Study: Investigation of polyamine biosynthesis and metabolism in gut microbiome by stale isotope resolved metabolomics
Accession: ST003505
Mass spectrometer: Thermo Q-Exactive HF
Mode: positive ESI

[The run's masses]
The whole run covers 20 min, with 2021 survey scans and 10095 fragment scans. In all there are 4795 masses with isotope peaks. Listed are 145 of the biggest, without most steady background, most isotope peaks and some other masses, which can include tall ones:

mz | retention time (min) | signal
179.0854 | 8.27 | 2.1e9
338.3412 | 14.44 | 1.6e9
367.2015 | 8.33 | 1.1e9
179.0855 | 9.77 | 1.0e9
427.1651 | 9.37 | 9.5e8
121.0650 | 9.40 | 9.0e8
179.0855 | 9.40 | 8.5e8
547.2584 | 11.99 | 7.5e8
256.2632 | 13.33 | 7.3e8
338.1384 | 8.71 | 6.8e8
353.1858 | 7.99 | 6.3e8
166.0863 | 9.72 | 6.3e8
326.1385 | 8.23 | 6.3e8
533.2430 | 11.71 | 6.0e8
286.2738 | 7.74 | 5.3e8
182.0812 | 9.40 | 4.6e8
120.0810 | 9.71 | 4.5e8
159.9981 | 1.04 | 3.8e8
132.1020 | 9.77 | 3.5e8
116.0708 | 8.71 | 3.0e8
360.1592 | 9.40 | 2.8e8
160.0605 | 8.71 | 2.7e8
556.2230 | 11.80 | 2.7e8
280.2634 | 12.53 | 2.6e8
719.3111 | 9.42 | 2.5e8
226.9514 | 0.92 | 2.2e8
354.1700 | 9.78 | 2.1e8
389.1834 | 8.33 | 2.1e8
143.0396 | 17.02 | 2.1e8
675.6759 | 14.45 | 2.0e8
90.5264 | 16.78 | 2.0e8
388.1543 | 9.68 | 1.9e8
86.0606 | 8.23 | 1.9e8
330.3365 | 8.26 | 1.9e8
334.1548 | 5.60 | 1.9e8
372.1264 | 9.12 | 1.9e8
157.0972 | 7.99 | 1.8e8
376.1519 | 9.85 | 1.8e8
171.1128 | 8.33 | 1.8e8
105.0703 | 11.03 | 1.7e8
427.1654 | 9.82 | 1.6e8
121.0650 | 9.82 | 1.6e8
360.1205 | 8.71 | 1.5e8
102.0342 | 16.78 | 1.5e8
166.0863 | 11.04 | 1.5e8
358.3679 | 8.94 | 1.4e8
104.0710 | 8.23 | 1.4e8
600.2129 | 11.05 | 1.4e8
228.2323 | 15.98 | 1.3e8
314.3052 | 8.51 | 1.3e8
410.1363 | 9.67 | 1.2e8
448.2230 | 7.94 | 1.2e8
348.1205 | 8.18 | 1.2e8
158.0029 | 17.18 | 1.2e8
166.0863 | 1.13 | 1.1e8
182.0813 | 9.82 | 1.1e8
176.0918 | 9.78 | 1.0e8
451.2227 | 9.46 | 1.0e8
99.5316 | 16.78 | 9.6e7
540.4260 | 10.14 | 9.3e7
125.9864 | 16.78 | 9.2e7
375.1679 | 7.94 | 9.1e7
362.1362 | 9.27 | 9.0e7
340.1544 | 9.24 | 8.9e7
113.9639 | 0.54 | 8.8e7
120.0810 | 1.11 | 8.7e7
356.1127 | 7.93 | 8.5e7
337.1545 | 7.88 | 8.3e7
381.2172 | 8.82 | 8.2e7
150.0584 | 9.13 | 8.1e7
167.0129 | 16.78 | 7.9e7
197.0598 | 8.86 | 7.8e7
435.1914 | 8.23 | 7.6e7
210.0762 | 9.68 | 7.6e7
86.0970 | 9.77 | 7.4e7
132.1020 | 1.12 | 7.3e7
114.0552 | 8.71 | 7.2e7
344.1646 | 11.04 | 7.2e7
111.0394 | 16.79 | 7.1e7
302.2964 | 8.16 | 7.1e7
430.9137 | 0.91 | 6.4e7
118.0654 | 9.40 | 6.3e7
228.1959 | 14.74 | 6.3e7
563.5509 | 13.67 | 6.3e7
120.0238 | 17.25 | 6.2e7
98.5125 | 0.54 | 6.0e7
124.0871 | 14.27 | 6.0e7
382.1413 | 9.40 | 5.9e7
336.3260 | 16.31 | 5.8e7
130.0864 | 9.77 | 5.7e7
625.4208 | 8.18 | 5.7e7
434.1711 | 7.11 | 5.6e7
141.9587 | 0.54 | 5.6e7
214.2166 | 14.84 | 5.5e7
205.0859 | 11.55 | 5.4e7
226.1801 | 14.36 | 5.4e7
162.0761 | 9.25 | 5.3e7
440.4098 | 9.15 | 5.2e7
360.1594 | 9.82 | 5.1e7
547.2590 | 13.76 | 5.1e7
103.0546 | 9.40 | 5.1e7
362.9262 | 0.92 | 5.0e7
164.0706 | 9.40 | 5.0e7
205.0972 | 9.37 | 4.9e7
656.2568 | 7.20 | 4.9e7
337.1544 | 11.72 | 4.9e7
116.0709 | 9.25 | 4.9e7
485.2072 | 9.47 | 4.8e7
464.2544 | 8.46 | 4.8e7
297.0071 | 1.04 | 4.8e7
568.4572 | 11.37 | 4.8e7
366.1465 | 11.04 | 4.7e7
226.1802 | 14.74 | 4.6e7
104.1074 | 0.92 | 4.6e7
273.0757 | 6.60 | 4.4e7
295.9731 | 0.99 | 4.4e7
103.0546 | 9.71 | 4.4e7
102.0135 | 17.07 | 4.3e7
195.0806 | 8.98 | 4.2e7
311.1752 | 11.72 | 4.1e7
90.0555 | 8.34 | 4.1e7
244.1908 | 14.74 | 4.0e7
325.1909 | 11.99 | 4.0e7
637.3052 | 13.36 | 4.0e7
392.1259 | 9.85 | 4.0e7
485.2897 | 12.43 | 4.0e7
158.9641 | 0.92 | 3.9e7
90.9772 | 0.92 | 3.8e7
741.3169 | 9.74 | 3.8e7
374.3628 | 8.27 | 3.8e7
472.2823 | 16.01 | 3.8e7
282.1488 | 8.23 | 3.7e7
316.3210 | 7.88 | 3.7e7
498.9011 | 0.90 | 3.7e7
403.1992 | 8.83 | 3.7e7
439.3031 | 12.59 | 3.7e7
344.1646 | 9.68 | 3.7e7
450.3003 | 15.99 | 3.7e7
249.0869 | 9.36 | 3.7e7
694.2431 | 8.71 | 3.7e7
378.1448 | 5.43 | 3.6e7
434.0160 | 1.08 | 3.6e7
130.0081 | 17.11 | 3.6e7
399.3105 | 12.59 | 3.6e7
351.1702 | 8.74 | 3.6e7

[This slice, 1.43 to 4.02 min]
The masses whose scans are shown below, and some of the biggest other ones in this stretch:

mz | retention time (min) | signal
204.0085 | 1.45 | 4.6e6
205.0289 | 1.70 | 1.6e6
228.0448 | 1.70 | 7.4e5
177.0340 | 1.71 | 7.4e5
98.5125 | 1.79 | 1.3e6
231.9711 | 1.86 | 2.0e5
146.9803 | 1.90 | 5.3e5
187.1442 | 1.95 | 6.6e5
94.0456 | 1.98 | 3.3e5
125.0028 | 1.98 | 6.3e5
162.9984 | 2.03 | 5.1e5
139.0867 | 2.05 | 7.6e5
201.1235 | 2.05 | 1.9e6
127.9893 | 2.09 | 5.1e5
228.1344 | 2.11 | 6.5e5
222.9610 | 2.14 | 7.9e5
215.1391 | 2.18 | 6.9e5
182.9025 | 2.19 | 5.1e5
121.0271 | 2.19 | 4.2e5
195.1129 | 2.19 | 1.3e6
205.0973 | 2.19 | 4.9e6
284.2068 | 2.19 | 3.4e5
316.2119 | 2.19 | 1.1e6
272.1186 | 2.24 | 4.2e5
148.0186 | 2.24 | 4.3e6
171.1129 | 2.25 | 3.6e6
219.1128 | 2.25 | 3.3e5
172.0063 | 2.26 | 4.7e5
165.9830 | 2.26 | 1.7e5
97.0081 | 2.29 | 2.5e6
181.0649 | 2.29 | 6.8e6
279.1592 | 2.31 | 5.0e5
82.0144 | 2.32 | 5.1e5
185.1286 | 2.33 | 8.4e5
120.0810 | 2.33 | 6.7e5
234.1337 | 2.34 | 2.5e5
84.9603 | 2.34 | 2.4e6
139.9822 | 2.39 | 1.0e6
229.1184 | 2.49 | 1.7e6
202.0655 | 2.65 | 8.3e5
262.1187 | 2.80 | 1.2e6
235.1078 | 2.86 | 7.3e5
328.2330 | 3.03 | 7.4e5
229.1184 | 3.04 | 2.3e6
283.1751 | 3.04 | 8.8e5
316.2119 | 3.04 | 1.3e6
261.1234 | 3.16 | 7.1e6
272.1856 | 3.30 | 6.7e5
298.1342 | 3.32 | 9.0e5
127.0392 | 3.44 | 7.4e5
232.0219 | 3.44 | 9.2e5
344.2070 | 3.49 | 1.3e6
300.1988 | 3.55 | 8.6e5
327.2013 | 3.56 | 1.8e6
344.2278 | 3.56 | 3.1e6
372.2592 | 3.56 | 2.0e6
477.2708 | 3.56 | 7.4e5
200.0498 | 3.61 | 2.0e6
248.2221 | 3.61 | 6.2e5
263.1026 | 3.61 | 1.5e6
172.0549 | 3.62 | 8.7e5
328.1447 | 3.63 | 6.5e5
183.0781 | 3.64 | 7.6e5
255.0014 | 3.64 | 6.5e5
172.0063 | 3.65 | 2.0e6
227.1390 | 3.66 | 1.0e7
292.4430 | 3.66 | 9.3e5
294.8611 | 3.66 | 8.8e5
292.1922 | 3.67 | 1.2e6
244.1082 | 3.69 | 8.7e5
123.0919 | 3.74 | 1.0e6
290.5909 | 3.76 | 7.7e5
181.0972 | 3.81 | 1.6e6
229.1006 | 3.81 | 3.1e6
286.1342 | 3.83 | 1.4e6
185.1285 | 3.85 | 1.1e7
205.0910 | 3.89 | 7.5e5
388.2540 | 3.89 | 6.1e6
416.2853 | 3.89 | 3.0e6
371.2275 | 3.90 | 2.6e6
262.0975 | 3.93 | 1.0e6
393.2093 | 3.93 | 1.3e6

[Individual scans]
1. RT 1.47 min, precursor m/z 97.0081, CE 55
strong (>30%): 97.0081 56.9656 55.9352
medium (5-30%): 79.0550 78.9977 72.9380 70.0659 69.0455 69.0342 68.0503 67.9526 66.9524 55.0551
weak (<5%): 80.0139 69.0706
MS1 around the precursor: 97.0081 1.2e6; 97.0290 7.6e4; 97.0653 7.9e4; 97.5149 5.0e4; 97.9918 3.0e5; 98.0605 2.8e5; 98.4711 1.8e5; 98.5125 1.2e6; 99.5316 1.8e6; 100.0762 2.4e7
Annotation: Likely inorganic or metal-containing ion.

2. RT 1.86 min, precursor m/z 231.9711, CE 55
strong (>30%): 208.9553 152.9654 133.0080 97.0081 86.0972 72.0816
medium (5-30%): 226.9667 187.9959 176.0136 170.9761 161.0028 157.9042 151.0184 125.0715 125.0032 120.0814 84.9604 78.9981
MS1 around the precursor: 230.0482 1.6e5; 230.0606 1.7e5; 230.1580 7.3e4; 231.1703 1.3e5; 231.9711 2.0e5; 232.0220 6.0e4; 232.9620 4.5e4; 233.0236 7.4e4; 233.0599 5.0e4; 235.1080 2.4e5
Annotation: Formula: undetermined. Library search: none.

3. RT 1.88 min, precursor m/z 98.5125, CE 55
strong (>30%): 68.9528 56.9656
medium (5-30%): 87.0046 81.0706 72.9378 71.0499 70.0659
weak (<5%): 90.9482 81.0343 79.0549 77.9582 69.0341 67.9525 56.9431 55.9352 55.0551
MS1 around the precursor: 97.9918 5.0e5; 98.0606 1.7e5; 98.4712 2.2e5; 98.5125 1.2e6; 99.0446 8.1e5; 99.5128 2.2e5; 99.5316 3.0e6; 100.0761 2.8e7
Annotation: Formula: undetermined. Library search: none. The spectrum may be mixed.

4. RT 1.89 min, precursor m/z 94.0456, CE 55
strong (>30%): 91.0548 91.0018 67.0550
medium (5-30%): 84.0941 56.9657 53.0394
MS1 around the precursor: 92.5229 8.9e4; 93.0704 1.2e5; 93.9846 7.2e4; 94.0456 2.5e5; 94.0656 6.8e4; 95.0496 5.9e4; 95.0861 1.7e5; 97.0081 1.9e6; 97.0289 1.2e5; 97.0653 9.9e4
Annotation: Formula: undetermined. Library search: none.

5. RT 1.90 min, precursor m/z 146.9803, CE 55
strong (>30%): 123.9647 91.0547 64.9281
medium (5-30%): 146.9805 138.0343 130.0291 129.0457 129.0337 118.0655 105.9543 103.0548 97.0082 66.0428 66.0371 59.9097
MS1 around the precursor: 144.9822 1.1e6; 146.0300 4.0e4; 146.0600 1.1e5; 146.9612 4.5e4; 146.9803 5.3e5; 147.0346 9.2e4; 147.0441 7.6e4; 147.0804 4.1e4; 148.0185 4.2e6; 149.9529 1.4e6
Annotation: Likely inorganic or metal-containing ion.

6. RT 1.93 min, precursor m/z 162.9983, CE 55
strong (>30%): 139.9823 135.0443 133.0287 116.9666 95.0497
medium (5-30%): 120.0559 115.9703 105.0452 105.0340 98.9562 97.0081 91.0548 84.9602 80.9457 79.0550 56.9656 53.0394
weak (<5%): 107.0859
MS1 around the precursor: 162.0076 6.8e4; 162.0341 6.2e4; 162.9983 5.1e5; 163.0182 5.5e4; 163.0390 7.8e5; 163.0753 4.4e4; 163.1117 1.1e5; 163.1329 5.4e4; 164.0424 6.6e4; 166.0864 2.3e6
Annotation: Formula: undetermined. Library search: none. The spectrum may be mixed.

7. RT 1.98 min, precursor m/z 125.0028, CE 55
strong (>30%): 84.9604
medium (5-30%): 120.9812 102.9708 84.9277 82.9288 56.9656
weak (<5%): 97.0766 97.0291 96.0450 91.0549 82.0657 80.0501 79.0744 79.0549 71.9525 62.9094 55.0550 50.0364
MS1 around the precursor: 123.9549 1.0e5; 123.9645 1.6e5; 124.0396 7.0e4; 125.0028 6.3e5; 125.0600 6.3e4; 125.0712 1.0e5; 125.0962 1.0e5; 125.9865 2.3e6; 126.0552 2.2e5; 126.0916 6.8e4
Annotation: Likely inorganic or metal-containing ion.

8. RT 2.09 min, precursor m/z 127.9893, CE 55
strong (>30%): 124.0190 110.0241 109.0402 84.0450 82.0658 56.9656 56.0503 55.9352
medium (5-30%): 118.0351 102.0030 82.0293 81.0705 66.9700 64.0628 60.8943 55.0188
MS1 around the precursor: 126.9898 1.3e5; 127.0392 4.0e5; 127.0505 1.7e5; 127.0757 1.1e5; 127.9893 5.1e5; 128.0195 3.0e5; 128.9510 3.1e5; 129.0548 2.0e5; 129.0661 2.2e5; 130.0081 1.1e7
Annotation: Formula: undetermined. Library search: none. The spectrum may be mixed.

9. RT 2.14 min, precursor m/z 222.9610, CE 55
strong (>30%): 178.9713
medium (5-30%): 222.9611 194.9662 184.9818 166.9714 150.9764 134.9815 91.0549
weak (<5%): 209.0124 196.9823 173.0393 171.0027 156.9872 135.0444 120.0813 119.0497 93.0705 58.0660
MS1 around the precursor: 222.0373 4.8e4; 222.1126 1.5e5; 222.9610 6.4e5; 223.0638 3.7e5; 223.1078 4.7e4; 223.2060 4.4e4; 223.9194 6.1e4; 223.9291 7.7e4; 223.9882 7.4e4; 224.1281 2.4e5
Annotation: Likely inorganic or metal-containing ion.

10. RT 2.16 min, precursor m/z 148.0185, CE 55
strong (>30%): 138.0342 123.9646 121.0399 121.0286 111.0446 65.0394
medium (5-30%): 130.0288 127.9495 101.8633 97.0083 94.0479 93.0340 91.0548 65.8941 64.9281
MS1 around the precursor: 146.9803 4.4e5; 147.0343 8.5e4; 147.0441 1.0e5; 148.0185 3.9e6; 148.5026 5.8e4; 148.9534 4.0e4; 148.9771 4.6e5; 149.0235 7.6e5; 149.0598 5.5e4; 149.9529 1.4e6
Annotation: Formula: undetermined. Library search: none.

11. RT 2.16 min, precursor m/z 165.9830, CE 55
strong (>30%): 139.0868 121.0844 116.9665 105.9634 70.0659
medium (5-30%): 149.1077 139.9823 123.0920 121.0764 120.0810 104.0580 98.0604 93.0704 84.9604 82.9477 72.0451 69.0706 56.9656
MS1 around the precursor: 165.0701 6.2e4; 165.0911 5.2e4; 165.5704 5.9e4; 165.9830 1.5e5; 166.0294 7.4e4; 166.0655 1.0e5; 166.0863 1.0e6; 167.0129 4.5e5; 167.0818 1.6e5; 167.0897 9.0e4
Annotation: Precursor loses C2H4O2 to 105.9634. Formula: undetermined. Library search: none. The spectrum may be mixed.

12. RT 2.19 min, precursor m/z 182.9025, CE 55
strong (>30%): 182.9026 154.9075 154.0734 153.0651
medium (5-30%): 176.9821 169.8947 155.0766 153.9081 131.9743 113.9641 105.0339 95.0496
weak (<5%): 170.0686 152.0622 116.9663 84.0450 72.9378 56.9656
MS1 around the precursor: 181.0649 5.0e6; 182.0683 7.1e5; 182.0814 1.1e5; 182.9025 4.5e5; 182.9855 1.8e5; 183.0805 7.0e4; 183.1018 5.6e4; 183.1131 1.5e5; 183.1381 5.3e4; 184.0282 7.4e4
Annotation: Likely inorganic or metal-containing ion. The spectrum may be mixed.

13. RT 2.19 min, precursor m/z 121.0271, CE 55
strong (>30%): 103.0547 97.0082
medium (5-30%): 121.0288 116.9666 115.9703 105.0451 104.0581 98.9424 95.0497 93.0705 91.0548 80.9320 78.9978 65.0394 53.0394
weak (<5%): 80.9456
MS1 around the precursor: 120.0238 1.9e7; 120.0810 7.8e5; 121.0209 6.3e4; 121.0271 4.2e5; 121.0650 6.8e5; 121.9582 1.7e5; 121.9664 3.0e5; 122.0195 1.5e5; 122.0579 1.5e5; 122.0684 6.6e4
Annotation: Formula: undetermined. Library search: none. The spectrum may be mixed.

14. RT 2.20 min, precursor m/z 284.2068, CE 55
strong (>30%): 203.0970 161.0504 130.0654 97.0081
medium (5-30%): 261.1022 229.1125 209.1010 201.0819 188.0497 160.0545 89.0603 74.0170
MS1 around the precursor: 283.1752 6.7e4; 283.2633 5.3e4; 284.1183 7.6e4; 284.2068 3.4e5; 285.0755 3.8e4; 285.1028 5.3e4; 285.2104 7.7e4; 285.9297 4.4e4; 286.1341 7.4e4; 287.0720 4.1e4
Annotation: Formula: undetermined. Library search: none.

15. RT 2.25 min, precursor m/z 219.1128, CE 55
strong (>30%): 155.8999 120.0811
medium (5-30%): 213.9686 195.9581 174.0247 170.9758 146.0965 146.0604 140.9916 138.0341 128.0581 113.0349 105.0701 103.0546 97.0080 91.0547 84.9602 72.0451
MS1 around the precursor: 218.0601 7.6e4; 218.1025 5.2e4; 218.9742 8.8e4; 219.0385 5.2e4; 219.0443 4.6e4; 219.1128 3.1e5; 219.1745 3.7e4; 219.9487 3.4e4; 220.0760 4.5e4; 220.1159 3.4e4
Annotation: Likely formula C12H14N2O2 ([M+H]+, ion C12H15N2O2+). Class: Carboxylic acids and derivatives.
Assigned peaks: 72.0451 = C3H6NO+ (loss of C9H9NO); 91.0547 = C7H7+ (loss of C5H8N2O2); 103.0546 = C8H7+ (loss of C4H8N2O2); 105.0701 = C8H9+ (loss of C4H6N2O2); 113.0349 = C4H5N2O2+ (loss of C8H10); 120.0811 = C8H10N+ (loss of C4H5NO2); 146.0604 = C9H8NO+ (loss of C3H7NO); 146.0965 = C10H12N+ (loss of C2H3NO2)
Candidates for C12H14N2O2 [M+H]+, with the chance of each: Cyclo(L-Phe-Ala), CC1NC(=O)C(Cc2ccccc2)NC1=O 34%; none of these 66%

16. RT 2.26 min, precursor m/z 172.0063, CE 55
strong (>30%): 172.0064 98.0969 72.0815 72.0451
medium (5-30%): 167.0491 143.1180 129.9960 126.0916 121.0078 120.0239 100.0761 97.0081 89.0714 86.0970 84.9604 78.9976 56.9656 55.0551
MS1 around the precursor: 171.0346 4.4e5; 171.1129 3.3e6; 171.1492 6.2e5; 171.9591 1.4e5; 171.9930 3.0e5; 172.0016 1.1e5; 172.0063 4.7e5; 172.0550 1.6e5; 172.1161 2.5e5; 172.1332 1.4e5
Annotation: Formula: undetermined. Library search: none. The spectrum may be mixed.

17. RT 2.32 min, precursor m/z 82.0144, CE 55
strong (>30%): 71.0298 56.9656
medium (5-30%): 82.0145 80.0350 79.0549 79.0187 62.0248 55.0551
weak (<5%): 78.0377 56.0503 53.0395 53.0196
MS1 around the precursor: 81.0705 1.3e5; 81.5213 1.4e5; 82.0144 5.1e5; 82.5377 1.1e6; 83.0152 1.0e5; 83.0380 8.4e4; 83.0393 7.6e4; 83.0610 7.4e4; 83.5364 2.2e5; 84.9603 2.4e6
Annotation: Formula: undetermined. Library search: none. The spectrum may be mixed.

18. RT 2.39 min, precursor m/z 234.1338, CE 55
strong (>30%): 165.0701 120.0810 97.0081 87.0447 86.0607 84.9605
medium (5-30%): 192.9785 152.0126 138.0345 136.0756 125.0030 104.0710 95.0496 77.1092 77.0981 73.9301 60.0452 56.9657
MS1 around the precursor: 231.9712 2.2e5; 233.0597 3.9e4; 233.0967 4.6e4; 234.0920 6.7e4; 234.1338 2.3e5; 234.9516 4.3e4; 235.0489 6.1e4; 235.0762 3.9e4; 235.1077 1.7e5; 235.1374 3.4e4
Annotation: Likely formula C10H19NO5 ([M+H]+, ion C10H20NO5+). Much of the strong signal is not assigned to this ion.

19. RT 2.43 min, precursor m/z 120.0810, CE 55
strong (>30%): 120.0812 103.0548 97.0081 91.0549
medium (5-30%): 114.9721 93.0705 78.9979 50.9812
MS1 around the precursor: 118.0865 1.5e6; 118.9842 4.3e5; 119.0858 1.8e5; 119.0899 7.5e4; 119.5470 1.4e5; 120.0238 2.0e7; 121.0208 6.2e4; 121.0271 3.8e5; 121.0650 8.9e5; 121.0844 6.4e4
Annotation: Composition C8H10N+; not identified further. The spectrum may be mixed.

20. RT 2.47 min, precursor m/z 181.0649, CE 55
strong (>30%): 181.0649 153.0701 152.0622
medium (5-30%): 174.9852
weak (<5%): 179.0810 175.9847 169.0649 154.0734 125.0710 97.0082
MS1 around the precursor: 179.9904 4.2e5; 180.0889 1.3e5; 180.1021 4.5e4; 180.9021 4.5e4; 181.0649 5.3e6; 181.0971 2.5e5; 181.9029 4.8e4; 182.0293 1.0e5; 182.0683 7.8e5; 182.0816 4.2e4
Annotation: Likely formula C13H8O ([M+H]+, ion C13H9O+).
Assigned peaks: 152.0622 = C12H8+•; 153.0701 = C12H9+ (loss of CO); 181.0649 = C13H9O+ precursor
Candidates for C13H8O [M+H]+, with the chance of each: Fluorenone, O=C1c2ccccc2-c2ccccc21 43%; Phenalen-1-one, O=C1C=Cc2cccc3cccc1c23 6%; none of these 51%

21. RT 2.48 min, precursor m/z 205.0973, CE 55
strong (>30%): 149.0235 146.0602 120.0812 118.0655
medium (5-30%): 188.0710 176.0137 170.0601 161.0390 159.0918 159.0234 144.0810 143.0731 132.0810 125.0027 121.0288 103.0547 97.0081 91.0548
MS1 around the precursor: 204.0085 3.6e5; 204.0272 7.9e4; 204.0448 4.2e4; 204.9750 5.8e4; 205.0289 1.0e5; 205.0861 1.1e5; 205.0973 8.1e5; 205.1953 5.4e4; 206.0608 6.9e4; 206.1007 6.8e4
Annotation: Likely formula C11H12N2O2 ([M+H]+, ion C11H13N2O2+).
Assigned peaks: 91.0548 = C7H7+ (loss of C4H6N2O2); 103.0547 = C8H7+ (loss of C3H6N2O2); 118.0655 = C8H8N+ (loss of C3H5NO2); 120.0812 = C8H10N+ (loss of C3H3NO2); 121.0288 = C7H5O2+ (loss of C4H8N2); 132.0810 = C9H10N+ (loss of C2H3NO2); 143.0731 = C10H9N+•; 144.0810 = C10H10N+ (loss of CH3NO2); 146.0602 = C9H8NO+ (loss of C2H5NO); 159.0918 = C10H11N2+ (loss of CH2O2); 170.0601 = C11H8NO+ (loss of H2O + NH3); 188.0710 = C11H10NO2+ (loss of NH3)

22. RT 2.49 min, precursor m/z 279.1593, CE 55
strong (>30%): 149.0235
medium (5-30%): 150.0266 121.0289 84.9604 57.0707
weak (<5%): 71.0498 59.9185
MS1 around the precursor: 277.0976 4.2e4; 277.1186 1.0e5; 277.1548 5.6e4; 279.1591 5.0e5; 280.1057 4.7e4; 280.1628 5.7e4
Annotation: Likely formula C16H22O4 ([M+H]+, ion C16H23O4+). Class: Benzene and substituted derivatives.
Assigned peaks: 57.0707 = C4H9+; 71.0498 = C4H7O+; 121.0289 = C7H5O2+ (loss of C9H18O2); 149.0235 = C8H5O3+ (loss of C8H18O)

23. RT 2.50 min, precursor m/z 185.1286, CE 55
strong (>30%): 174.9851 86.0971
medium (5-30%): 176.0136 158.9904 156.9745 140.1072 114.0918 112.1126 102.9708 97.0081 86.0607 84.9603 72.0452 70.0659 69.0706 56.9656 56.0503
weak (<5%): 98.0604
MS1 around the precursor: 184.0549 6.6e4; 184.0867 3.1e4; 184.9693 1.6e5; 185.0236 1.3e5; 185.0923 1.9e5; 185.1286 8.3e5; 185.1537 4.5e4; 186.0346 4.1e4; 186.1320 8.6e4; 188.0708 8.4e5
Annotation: Composition C9H17N2O2+; not identified further.
Assigned peaks: 56.0503 = C3H6N+ (loss of C6H11NO2); 69.0706 = C5H9+ (loss of C4H8N2O2); 70.0659 = C4H8N+ (loss of C5H9NO2); 72.0452 = C3H6NO+ (loss of C6H11NO); 86.0607 = C4H8NO+ (loss of C5H9NO); 86.0971 = C5H12N+ (loss of C4H5NO2); 98.0604 = C5H8NO+ (loss of C4H9NO); 112.1126 = C7H14N+ (loss of C2H3NO2); 114.0918 = C6H12NO+ (loss of C3H5NO); 140.1072 = C8H14NO+ (loss of CH3NO)
Candidates for C9H16N2O2 [M+H]+, with the chance of each: 3-methyl-6-(2-methylpropyl)piperazine-2,5-dione, CC(C)CC1NC(=O)C(C)NC1=O 18%; none of these 82%

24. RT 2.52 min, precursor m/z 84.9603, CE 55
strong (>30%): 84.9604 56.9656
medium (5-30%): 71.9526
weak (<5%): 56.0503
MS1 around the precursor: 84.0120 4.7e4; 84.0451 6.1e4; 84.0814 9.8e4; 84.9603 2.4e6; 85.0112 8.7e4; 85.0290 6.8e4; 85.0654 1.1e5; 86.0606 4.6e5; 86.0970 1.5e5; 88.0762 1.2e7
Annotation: Likely inorganic or metal-containing ion.

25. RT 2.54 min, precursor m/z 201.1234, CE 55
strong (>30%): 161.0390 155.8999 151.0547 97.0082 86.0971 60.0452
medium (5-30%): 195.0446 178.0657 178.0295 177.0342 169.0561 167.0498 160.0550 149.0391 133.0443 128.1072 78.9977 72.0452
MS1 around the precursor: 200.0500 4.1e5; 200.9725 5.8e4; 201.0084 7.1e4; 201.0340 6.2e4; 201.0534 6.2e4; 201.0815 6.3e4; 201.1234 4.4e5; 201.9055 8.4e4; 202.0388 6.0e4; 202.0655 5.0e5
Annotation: Likely formula C9H16N2O3 ([M+H]+, ion C9H17N2O3+). Much of the strong signal is not assigned to this ion. The spectrum may be mixed.

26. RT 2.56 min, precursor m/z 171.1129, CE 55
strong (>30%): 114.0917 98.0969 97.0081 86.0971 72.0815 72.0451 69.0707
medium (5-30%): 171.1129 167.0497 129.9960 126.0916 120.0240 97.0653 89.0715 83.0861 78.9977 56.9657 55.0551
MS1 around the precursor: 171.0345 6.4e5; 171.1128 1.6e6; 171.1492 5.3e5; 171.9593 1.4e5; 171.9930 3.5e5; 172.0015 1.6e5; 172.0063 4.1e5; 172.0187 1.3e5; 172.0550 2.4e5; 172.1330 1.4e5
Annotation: Likely formula C8H14N2O2 ([M+H]+, ion C8H15N2O2+).
Assigned peaks: 55.0551 = C4H7+ (loss of C4H8N2O2); 69.0707 = C5H9+ (loss of C3H6N2O2); 72.0451 = C3H6NO+ (loss of C5H9NO); 72.0815 = C4H10N+ (loss of C4H5NO2); 83.0861 = C6H11+ (loss of C2H4N2O2); 86.0971 = C5H12N+ (loss of C3H3NO2); 89.0715 = C3H9N2O+ (loss of C5H6O); 97.0653 = C6H9O+ (loss of C2H6N2O); 98.0969 = C6H12N+ (loss of C2H3NO2); 114.0917 = C6H12NO+ (loss of C2H3NO); 126.0916 = C7H12NO+ (loss of CH3NO); 171.1129 = C8H15N2O2+ precursor

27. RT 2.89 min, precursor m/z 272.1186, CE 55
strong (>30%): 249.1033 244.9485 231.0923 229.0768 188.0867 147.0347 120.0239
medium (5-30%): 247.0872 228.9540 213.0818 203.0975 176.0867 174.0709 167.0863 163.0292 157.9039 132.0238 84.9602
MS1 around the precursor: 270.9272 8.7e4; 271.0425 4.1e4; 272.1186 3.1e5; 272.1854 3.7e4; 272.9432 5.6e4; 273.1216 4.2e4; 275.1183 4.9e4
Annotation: Formula: undetermined. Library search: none.

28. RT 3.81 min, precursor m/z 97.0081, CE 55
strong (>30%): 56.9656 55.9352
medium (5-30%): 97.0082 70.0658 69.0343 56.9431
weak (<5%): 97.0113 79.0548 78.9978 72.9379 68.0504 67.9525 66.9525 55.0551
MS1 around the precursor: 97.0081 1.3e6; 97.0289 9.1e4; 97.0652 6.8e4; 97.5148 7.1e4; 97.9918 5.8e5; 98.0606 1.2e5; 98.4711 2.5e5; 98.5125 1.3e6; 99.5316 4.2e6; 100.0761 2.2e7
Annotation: Likely inorganic or metal-containing ion.

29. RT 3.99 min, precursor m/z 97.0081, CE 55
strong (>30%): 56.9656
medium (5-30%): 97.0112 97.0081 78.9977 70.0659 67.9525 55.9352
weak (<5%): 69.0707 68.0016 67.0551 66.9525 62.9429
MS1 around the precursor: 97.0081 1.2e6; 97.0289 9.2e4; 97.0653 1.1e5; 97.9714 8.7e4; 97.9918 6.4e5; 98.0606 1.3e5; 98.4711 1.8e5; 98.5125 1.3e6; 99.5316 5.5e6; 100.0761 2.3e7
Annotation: Likely inorganic or metal-containing ion.

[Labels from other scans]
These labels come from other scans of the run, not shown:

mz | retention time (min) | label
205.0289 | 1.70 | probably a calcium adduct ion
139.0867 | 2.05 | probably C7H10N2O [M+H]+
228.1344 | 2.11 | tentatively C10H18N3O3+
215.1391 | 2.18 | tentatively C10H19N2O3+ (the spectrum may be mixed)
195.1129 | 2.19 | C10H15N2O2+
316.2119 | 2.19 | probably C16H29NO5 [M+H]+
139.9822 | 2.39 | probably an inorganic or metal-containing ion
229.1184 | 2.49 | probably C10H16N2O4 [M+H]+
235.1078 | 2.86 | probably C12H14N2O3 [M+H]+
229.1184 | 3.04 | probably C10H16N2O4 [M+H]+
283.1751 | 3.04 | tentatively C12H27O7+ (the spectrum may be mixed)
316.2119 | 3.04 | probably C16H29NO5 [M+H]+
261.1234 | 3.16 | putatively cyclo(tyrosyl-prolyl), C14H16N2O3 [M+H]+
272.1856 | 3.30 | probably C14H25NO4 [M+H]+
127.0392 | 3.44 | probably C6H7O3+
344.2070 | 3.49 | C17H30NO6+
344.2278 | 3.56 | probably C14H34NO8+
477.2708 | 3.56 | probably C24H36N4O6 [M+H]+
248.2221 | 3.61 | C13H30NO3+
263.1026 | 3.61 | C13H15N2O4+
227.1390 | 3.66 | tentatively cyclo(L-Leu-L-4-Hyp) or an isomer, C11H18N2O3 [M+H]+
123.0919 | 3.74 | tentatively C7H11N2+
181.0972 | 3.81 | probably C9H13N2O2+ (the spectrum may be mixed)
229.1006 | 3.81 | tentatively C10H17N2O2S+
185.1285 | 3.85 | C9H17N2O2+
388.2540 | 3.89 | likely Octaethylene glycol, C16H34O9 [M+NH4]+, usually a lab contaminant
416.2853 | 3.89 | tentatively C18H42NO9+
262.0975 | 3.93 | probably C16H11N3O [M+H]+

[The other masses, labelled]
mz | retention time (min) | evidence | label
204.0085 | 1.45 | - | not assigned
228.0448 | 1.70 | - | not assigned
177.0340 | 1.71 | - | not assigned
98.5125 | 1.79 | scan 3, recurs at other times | not assigned (perhaps background, or a peak's tail)
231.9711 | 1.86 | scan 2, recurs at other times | not assigned (perhaps background, or a peak's tail)
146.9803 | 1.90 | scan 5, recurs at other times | probably an inorganic or metal-containing ion (perhaps background, or a peak's tail)
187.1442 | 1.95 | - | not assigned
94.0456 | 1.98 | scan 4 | not assigned
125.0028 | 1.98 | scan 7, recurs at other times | probably an inorganic or metal-containing ion (perhaps background, or a peak's tail)
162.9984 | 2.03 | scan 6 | not assigned
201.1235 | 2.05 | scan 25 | probably C9H16N2O3 [M+H]+ (the spectrum may be mixed)
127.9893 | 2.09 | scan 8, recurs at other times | not assigned (perhaps background, or a peak's tail)
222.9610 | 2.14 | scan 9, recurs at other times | probably an inorganic or metal-containing ion (perhaps background, or a peak's tail)
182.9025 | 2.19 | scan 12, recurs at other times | probably an inorganic or metal-containing ion (perhaps background, or a peak's tail)
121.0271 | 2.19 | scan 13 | not assigned
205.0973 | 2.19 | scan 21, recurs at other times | probably C11H12N2O2 [M+H]+ (perhaps background, or a peak's tail)
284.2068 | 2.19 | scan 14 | not assigned
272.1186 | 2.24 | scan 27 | not assigned
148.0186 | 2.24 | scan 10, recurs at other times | not assigned (perhaps background, or a peak's tail)
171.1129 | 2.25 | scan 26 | probably C8H14N2O2 [M+H]+
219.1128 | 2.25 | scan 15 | probably C12H14N2O2 [M+H]+
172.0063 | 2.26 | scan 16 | not assigned
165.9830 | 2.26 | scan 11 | not assigned
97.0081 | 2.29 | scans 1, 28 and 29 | probably an inorganic or metal-containing ion
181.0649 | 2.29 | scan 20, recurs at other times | probably C13H8O [M+H]+ (perhaps background, or a peak's tail)
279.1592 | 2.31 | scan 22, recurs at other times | probably C16H22O4 [M+H]+ (perhaps background, or a peak's tail)
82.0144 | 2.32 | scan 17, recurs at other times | not assigned (perhaps background, or a peak's tail)
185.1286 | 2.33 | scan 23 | C9H17N2O2+
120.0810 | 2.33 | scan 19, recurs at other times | probably C8H10N+ (the spectrum may be mixed) (perhaps background, or a peak's tail)
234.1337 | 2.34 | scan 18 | probably C10H19NO5 [M+H]+ (the spectrum may be mixed)
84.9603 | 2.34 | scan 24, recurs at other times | probably an inorganic or metal-containing ion (perhaps background, or a peak's tail)
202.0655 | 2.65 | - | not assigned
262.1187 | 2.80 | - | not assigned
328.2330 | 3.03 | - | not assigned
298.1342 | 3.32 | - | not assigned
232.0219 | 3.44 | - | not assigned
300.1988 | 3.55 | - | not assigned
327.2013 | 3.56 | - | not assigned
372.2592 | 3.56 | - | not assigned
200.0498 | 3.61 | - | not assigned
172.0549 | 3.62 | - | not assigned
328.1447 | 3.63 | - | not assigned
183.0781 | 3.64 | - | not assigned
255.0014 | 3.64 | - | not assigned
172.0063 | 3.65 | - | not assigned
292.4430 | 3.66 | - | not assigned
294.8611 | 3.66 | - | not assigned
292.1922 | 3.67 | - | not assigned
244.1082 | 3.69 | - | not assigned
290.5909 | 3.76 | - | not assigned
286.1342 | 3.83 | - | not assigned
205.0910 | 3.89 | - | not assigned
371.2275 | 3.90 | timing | probably [M+H]+ of the molecule that gives 388.2540 (likely Octaethylene glycol), usually a lab contaminant
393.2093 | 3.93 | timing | probably [M+Na]+ of the molecule that gives 388.2540 (likely Octaethylene glycol), usually a lab contaminant

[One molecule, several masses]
- At 3.89 min, 3 masses probably come from one molecule, likely Octaethylene glycol (C16H34O9), usually a lab contaminant: 388.2540 [M+NH4]+, 371.2275 [M+H]+ and 393.2093 [M+Na]+.